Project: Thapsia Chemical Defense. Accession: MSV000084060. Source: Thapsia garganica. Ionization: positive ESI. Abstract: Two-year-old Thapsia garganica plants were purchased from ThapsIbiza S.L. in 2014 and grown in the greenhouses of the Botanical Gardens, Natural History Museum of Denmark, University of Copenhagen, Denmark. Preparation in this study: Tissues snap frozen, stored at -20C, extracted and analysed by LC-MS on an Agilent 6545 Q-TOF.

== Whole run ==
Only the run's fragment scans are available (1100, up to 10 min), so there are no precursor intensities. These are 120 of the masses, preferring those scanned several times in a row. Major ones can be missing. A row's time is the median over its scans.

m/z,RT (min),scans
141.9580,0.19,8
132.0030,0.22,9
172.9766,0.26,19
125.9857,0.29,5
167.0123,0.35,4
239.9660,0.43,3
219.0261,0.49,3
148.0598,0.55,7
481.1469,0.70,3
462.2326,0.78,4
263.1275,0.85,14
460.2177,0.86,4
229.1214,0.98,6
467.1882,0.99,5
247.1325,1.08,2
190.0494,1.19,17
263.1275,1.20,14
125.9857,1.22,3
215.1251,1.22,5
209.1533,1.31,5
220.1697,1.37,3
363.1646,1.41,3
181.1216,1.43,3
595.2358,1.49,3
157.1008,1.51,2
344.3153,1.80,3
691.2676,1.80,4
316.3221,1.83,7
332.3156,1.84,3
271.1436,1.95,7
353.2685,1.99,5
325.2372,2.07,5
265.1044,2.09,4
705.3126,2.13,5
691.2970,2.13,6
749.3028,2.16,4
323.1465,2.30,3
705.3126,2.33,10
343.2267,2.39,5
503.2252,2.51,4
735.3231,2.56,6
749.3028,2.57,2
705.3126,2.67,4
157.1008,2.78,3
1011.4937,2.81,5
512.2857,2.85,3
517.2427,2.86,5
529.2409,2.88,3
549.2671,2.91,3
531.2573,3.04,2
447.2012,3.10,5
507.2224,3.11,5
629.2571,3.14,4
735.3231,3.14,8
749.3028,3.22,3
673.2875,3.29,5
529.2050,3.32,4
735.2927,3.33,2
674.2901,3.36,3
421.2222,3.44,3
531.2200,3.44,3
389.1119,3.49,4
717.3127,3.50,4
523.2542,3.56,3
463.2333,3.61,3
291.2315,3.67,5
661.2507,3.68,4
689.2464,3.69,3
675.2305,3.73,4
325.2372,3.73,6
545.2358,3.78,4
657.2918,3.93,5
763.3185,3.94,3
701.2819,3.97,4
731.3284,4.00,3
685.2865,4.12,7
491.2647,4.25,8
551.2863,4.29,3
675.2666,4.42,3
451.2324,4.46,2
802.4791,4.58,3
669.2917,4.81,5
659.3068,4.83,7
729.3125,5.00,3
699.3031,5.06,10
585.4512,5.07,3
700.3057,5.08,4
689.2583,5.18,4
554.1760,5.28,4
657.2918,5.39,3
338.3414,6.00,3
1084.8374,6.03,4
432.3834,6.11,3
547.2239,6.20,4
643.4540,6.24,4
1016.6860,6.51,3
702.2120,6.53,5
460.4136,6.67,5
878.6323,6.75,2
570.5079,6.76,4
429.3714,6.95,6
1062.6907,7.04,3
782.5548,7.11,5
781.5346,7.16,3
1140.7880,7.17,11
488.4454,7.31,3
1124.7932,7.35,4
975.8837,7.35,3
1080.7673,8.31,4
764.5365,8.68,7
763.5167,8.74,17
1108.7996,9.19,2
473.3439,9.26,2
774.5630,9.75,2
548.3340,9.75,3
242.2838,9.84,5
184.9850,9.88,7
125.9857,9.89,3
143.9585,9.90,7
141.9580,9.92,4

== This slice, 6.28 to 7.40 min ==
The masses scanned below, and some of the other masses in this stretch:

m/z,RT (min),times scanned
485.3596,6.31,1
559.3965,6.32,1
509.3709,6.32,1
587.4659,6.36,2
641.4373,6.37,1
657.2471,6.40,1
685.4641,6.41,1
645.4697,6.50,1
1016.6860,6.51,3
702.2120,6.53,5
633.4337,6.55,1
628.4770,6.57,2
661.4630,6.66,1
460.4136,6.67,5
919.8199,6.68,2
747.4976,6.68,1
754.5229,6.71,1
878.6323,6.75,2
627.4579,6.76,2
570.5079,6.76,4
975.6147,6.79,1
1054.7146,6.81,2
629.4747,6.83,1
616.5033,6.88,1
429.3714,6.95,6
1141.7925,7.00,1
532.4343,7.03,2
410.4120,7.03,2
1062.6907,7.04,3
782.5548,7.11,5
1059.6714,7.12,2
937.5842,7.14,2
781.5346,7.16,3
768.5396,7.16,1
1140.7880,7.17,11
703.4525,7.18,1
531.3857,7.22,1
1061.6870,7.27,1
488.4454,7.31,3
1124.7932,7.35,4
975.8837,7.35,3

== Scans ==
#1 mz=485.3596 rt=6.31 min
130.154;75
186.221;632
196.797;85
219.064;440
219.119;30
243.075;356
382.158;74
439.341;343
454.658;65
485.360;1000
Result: Best ion formula, uncertain: C29H50NaO4+. This ion alone may not settle the call.

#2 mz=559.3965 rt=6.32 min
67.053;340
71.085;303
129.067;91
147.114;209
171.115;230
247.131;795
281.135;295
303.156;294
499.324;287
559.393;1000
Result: Best ion formula, uncertain: C34H55O6+. This scan alone may not settle the call.

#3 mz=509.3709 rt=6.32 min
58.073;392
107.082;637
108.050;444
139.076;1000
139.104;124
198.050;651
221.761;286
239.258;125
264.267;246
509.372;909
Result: Ion formula C30H50N2NaO3+; adduct and structure open. This ion alone may not settle the call.

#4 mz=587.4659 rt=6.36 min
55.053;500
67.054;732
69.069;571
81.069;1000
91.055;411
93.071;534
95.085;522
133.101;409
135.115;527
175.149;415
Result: Best ion formula, uncertain: C37H63O5+. (p = 0.87).
Peak formulas, by exact mass: m/z 55.053 C4H7+; m/z 67.054 C5H7+; m/z 69.069 C5H9+; m/z 81.069 C6H9+; m/z 91.055 C7H7+; m/z 95.085 C7H11+; m/z 133.101 C10H13+; m/z 135.115 C10H15+; m/z 175.149 C13H19+

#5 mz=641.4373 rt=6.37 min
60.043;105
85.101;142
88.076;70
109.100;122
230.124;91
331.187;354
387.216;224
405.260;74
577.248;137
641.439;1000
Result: By mass alone: 88.076 C4H10NO+, 85.101 C6H13+, 60.043 C2H6NO+. No confident formula. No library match.

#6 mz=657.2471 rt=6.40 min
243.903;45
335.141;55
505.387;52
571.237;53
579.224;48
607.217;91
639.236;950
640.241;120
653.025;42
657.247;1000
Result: Mass differences fit H2O to 639.236. Tentative formulas, best first: C36H37N2O10+ 0.20. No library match.

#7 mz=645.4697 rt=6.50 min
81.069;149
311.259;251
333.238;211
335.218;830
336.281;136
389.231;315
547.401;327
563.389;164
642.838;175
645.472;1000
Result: Best ion formula, uncertain: C39H65O7+. This scan alone may not settle the call. (p = 0.62).
Peak formulas, by exact mass: m/z 81.069 C6H9+; m/z 311.259 C19H35O3+; m/z 336.281 C25H36+•; m/z 389.231 C23H33O5+; m/z 547.401 C33H55O6+ loss of C6H10O; m/z 563.389 C33H55O7+ loss of C6H10; m/z 645.472 C39H65O7+ precursor

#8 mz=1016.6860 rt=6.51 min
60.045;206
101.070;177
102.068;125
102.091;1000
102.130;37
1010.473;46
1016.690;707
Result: By mass alone: 101.070 C4H9N2O+, 60.045 C2H6NO+. No confident formula. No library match.

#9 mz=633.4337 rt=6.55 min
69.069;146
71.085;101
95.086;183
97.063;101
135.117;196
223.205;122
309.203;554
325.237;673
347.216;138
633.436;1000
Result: Best ion formula, uncertain: C35H62NaO8+. This ion alone may not settle the call. (p = 0.70).
Peak formulas, by exact mass: m/z 69.069 C5H9+; m/z 71.085 C5H11+; m/z 95.086 C7H11+; m/z 135.117 C10H15+; m/z 223.205 C15H27O+; m/z 325.237 C19H33O4+; m/z 347.216 C19H32NaO4+; m/z 633.436 C35H62NaO8+ precursor

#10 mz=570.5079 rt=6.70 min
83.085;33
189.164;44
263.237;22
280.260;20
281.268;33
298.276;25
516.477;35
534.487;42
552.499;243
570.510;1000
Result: Tentatively the lipid Cer 34:1;O4 (C34H67NO5, [M+H]+). (p = 0.54).
Peak formulas, by exact mass: m/z 83.085 C6H11+; m/z 189.164 C14H21+; m/z 263.237 C18H31O+; m/z 516.477 C34H62NO2+ loss of 3 H2O; m/z 534.487 C34H64NO3+ loss of 2 H2O; m/z 552.499 C34H66NO4+ loss of H2O; m/z 570.510 C34H68NO5+ precursor

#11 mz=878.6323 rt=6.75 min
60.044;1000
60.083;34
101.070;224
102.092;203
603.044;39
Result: By mass alone: 102.092 C5H12NO+, 101.070 C4H9N2O+, 60.044 C2H6NO+. No confident formula. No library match.

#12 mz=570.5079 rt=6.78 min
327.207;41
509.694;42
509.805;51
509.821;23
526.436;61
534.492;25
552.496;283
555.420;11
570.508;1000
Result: Tentatively the lipid Cer 34:1;O4 (C34H67NO5, [M+H]+). (p = 0.63).
Peak formulas, by exact mass: m/z 552.496 C34H66NO4+ loss of H2O; m/z 570.508 C34H68NO5+ precursor

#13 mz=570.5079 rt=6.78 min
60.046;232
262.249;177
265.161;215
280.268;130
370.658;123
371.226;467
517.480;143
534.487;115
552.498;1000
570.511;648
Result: Ion formula C34H68NO5+; adduct and structure open. This scan alone may not settle the call.

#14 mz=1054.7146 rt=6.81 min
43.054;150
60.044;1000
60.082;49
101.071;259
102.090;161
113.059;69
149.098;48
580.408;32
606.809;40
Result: By mass alone: 101.071 C4H9N2O+, 60.044 C2H6NO+, 43.054 C3H7+. No confident formula. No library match.

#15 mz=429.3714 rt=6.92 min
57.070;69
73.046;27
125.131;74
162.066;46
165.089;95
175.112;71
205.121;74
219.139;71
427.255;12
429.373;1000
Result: Best ion formula, uncertain: C29H49O2+. This scan alone may not settle the call.

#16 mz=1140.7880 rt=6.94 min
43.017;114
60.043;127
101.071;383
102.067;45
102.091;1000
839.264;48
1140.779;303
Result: By mass alone: 101.071 C4H9N2O+, 60.043 C2H6NO+, 43.017 C2H3O+. No confident formula. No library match.

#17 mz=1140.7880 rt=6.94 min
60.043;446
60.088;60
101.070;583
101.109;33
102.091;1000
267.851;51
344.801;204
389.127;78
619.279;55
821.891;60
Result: By mass alone: 101.070 C4H9N2O+, 60.043 C2H6NO+. No confident formula. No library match.

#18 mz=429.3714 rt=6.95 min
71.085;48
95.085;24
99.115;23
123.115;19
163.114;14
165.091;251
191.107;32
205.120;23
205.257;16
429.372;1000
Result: Best ion formula, uncertain: C29H49O2+. (p = 0.86).
Peak formulas, by exact mass: m/z 71.085 C5H11+; m/z 95.085 C7H11+; m/z 123.115 C9H15+; m/z 165.091 C10H13O2+; m/z 191.107 C12H15O2+; m/z 429.372 C29H49O2+ precursor

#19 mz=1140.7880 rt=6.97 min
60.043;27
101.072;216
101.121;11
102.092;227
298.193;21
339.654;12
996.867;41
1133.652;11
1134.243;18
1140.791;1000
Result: By mass alone: 101.072 C4H9N2O+, 60.043 C2H6NO+. No confident formula. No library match.

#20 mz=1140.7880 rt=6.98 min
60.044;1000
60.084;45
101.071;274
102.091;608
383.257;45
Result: By mass alone: 101.071 C4H9N2O+, 60.044 C2H6NO+. No confident formula. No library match.

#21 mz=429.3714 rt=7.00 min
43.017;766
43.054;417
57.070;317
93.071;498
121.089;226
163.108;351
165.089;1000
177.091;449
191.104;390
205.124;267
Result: Likely formula C29H48O2 ([M+H]+, ion C29H49O2+). (p = 0.77). Likely class: Prenol lipids.
Ranked candidates for C29H48O2 [M+H]+: CC(=CCCC1(C)CCc2c(C)c(O)c(C)c(C)c2O1)CCCC(C)CCCC(C)C 0.38; something else 0.62
Peak formulas, by exact mass: m/z 43.017 C2H3O+; m/z 43.054 C3H7+; m/z 57.070 C4H9+; m/z 93.071 C7H9+; m/z 177.091 C11H13O2+

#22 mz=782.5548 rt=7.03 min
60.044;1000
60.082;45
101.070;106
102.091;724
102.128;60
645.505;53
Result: By mass alone: 102.128 C6H16N+, 101.070 C4H9N2O+, 60.044 C2H6NO+. No confident formula. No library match.

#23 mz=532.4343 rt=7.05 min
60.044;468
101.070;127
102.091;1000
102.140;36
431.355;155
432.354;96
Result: By mass alone: 101.070 C4H9N2O+, 60.044 C2H6NO+. No confident formula. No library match.

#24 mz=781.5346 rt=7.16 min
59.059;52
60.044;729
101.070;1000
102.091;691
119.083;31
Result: By mass alone: 101.070 C4H9N2O+, 60.044 C2H6NO+. No confident formula. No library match.

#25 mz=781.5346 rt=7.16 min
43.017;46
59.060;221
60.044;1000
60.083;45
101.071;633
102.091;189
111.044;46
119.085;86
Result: By mass alone: 119.085 C9H11+, 101.071 C4H9N2O+, 60.044 C2H6NO+, 59.060 C2H7N2+. No confident formula. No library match.

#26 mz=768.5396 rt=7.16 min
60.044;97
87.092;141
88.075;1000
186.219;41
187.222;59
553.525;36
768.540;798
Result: By mass alone: 88.075 C4H10NO+, 87.092 C4H11N2+, 60.044 C2H6NO+. No confident formula. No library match.

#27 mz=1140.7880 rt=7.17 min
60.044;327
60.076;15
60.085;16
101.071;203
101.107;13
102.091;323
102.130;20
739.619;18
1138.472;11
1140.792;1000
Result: By mass alone: 101.071 C4H9N2O+, 60.044 C2H6NO+. No confident formula. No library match.

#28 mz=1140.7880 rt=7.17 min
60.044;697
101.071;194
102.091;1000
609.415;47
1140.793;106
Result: By mass alone: 101.071 C4H9N2O+, 60.044 C2H6NO+. No confident formula. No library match.

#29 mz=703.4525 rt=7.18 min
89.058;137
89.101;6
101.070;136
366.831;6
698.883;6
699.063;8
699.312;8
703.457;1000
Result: Best ion formula, uncertain: C42H64NaO7+. This ion alone may not settle the call. (p = 0.70)

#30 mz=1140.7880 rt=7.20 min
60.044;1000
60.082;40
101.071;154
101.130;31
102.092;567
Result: By mass alone: 102.092 C5H12NO+, 101.071 C4H9N2O+, 60.044 C2H6NO+. No confident formula. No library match.

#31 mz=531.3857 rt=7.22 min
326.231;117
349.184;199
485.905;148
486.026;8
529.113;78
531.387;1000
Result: Best ion formula, uncertain: C27H56NaO8+. This ion alone may not settle the call.

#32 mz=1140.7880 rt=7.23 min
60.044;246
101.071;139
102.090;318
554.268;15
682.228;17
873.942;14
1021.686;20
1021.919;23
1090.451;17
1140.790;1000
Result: By mass alone: 101.071 C4H9N2O+, 60.044 C2H6NO+. No confident formula. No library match.

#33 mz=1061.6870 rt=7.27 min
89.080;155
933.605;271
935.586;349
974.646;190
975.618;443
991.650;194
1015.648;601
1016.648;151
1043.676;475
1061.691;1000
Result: Mass differences fit H2O to 1043.676, C2H6O to 1015.648. No confident formula. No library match.

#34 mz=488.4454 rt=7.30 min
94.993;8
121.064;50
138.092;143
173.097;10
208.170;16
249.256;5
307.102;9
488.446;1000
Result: [M+H]+ of C32H57NO2; a weak lead is N-Tetracosanoyltyramine, CCCCCCCCCCCCCCCCCCCCCCCC(=O)NCCc1ccc(O)cc1 or something close to it. (p = 0.57). Likely class: Phenols.
Peak formulas, by exact mass: m/z 121.064 C8H9O+; m/z 138.092 C8H12NO+; m/z 173.097 C12H13O+; m/z 208.170 C13H22NO+; m/z 488.446 C32H58NO2+ precursor

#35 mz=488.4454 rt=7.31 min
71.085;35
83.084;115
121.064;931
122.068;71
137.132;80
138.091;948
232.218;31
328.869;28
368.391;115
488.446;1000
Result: [M+H]+ of C32H57NO2; a weak lead is N-Tetracosanoyltyramine, CCCCCCCCCCCCCCCCCCCCCCCC(=O)NCCc1ccc(O)cc1 or something close to it. (p = 0.66). Likely class: Phenols.
Peak formulas, by exact mass: m/z 83.084 C6H11+; m/z 121.064 C8H9O+; m/z 137.132 C10H17+; m/z 138.091 C8H12NO+; m/z 488.446 C32H58NO2+ precursor

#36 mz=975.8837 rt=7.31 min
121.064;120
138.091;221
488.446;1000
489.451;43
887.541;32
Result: Appears at about the same time as scan 34, and the two masses fit one molecule, C32H57NO2, as [M+H]+ there and [2M+H]+ here. The ion is then C64H115N2O4+.
Peak formulas, by exact mass: m/z 121.064 C8H9O+; m/z 138.091 C8H12NO+; m/z 488.446 C32H58NO2+

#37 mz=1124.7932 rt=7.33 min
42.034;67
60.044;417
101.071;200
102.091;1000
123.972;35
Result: By mass alone: 101.071 C4H9N2O+, 60.044 C2H6NO+, 42.034 C2H4N+. No confident formula. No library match.

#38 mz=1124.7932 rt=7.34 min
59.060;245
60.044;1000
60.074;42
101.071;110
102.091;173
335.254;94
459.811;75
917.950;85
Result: By mass alone: 101.071 C4H9N2O+, 60.044 C2H6NO+, 59.060 C2H7N2+. No confident formula. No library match.

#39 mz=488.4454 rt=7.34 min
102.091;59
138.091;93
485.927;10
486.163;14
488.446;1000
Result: [M+H]+ of C32H57NO2; a weak lead is N-Tetracosanoyltyramine, CCCCCCCCCCCCCCCCCCCCCCCC(=O)NCCc1ccc(O)cc1 or something close to it. This scan alone may not settle the call. (p = 0.65).
Ranked candidates for C32H57NO2 [M+H]+: N-Tetracosanoyltyramine, CCCCCCCCCCCCCCCCCCCCCCCC(=O)NCCc1ccc(O)cc1 0.33; N-(4-hydroxyphenyl)hexacosanamide, CCCCCCCCCCCCCCCCCCCCCCCCCC(=O)Nc1ccc(O)cc1 0.03; something else 0.64
Peak formulas, by exact mass: m/z 102.091 C5H12NO+; m/z 138.091 C8H12NO+; m/z 488.446 C32H58NO2+ precursor

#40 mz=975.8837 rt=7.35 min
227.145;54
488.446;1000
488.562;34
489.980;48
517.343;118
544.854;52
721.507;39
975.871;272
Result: Comes out with scan 34, and together they fit one molecule, C32H57NO2, as [M+H]+ there and [2M+H]+ here. [2M+H]+ of C32H57NO2; a weak lead is N-Tetracosanoyltyramine, CCCCCCCCCCCCCCCCCCCCCCCC(=O)NCCc1ccc(O)cc1 or something close to it. This ion alone may not settle the call. (p = 0.62).
Peak formulas, by exact mass: m/z 488.446 C32H58NO2+

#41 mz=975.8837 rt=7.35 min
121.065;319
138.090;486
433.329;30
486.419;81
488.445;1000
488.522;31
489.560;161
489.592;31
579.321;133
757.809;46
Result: Elutes with scan 34, and together they fit one molecule, C32H57NO2, as [M+H]+ there and [2M+H]+ here. That would make the ion C64H115N2O4+.
Peak formulas, by exact mass: m/z 121.065 C8H9O+; m/z 138.090 C8H12NO+; m/z 488.445 C32H58NO2+; m/z 757.809 C53H105O+

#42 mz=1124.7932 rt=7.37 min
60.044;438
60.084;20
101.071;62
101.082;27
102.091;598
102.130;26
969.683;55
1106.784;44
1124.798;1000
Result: By mass alone: 101.071 C4H9N2O+, 60.044 C2H6NO+. No confident formula. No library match.

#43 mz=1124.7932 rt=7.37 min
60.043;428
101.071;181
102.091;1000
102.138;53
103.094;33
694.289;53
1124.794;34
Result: By mass alone: 101.071 C4H9N2O+, 60.043 C2H6NO+. No confident formula. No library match.

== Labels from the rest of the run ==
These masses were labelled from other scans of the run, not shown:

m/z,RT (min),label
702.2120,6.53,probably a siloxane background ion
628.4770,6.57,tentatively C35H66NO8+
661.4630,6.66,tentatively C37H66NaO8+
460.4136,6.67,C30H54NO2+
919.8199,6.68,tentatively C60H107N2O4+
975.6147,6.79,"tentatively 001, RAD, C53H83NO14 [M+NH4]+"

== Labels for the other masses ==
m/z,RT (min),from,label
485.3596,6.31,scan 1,tentatively C29H50NaO4+
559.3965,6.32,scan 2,tentatively C34H55O6+
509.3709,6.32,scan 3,probably C30H50N2NaO3+
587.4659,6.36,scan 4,tentatively C37H63O5+
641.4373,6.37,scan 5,not assigned
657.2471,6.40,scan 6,not assigned
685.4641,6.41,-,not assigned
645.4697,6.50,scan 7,tentatively C39H65O7+
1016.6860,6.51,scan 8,not assigned
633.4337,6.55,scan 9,tentatively C35H62NaO8+
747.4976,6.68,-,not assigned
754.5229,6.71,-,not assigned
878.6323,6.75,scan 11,not assigned
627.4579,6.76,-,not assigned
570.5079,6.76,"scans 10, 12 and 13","tentatively Cer 34:1;O4, C34H67NO5 [M+H]+"
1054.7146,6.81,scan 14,not assigned
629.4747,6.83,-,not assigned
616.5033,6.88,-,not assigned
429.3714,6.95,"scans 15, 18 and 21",probably C29H48O2 [M+H]+
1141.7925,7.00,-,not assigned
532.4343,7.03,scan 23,not assigned
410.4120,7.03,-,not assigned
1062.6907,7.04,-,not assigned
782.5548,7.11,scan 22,not assigned
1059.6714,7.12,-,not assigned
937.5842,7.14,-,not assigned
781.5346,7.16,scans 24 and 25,not assigned
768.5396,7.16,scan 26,not assigned
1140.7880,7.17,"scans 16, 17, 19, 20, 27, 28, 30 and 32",not assigned
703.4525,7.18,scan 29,tentatively C42H64NaO7+
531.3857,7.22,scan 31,tentatively C27H56NaO8+
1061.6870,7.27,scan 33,not assigned
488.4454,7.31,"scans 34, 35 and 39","tentatively N-Tetracosanoyltyramine or an isomer, C32H57NO2 [M+H]+"
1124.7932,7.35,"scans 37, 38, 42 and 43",not assigned
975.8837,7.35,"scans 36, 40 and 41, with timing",probably [2M+H]+ of the molecule that gives 488.4454 (tentatively N-Tetracosanoyltyramine or an isomer)

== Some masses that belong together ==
- At 7.31 min, 2 masses probably come from one molecule, tentatively N-Tetracosanoyltyramine or an isomer (C32H57NO2): 488.4454 [M+H]+ and 975.8837 [2M+H]+.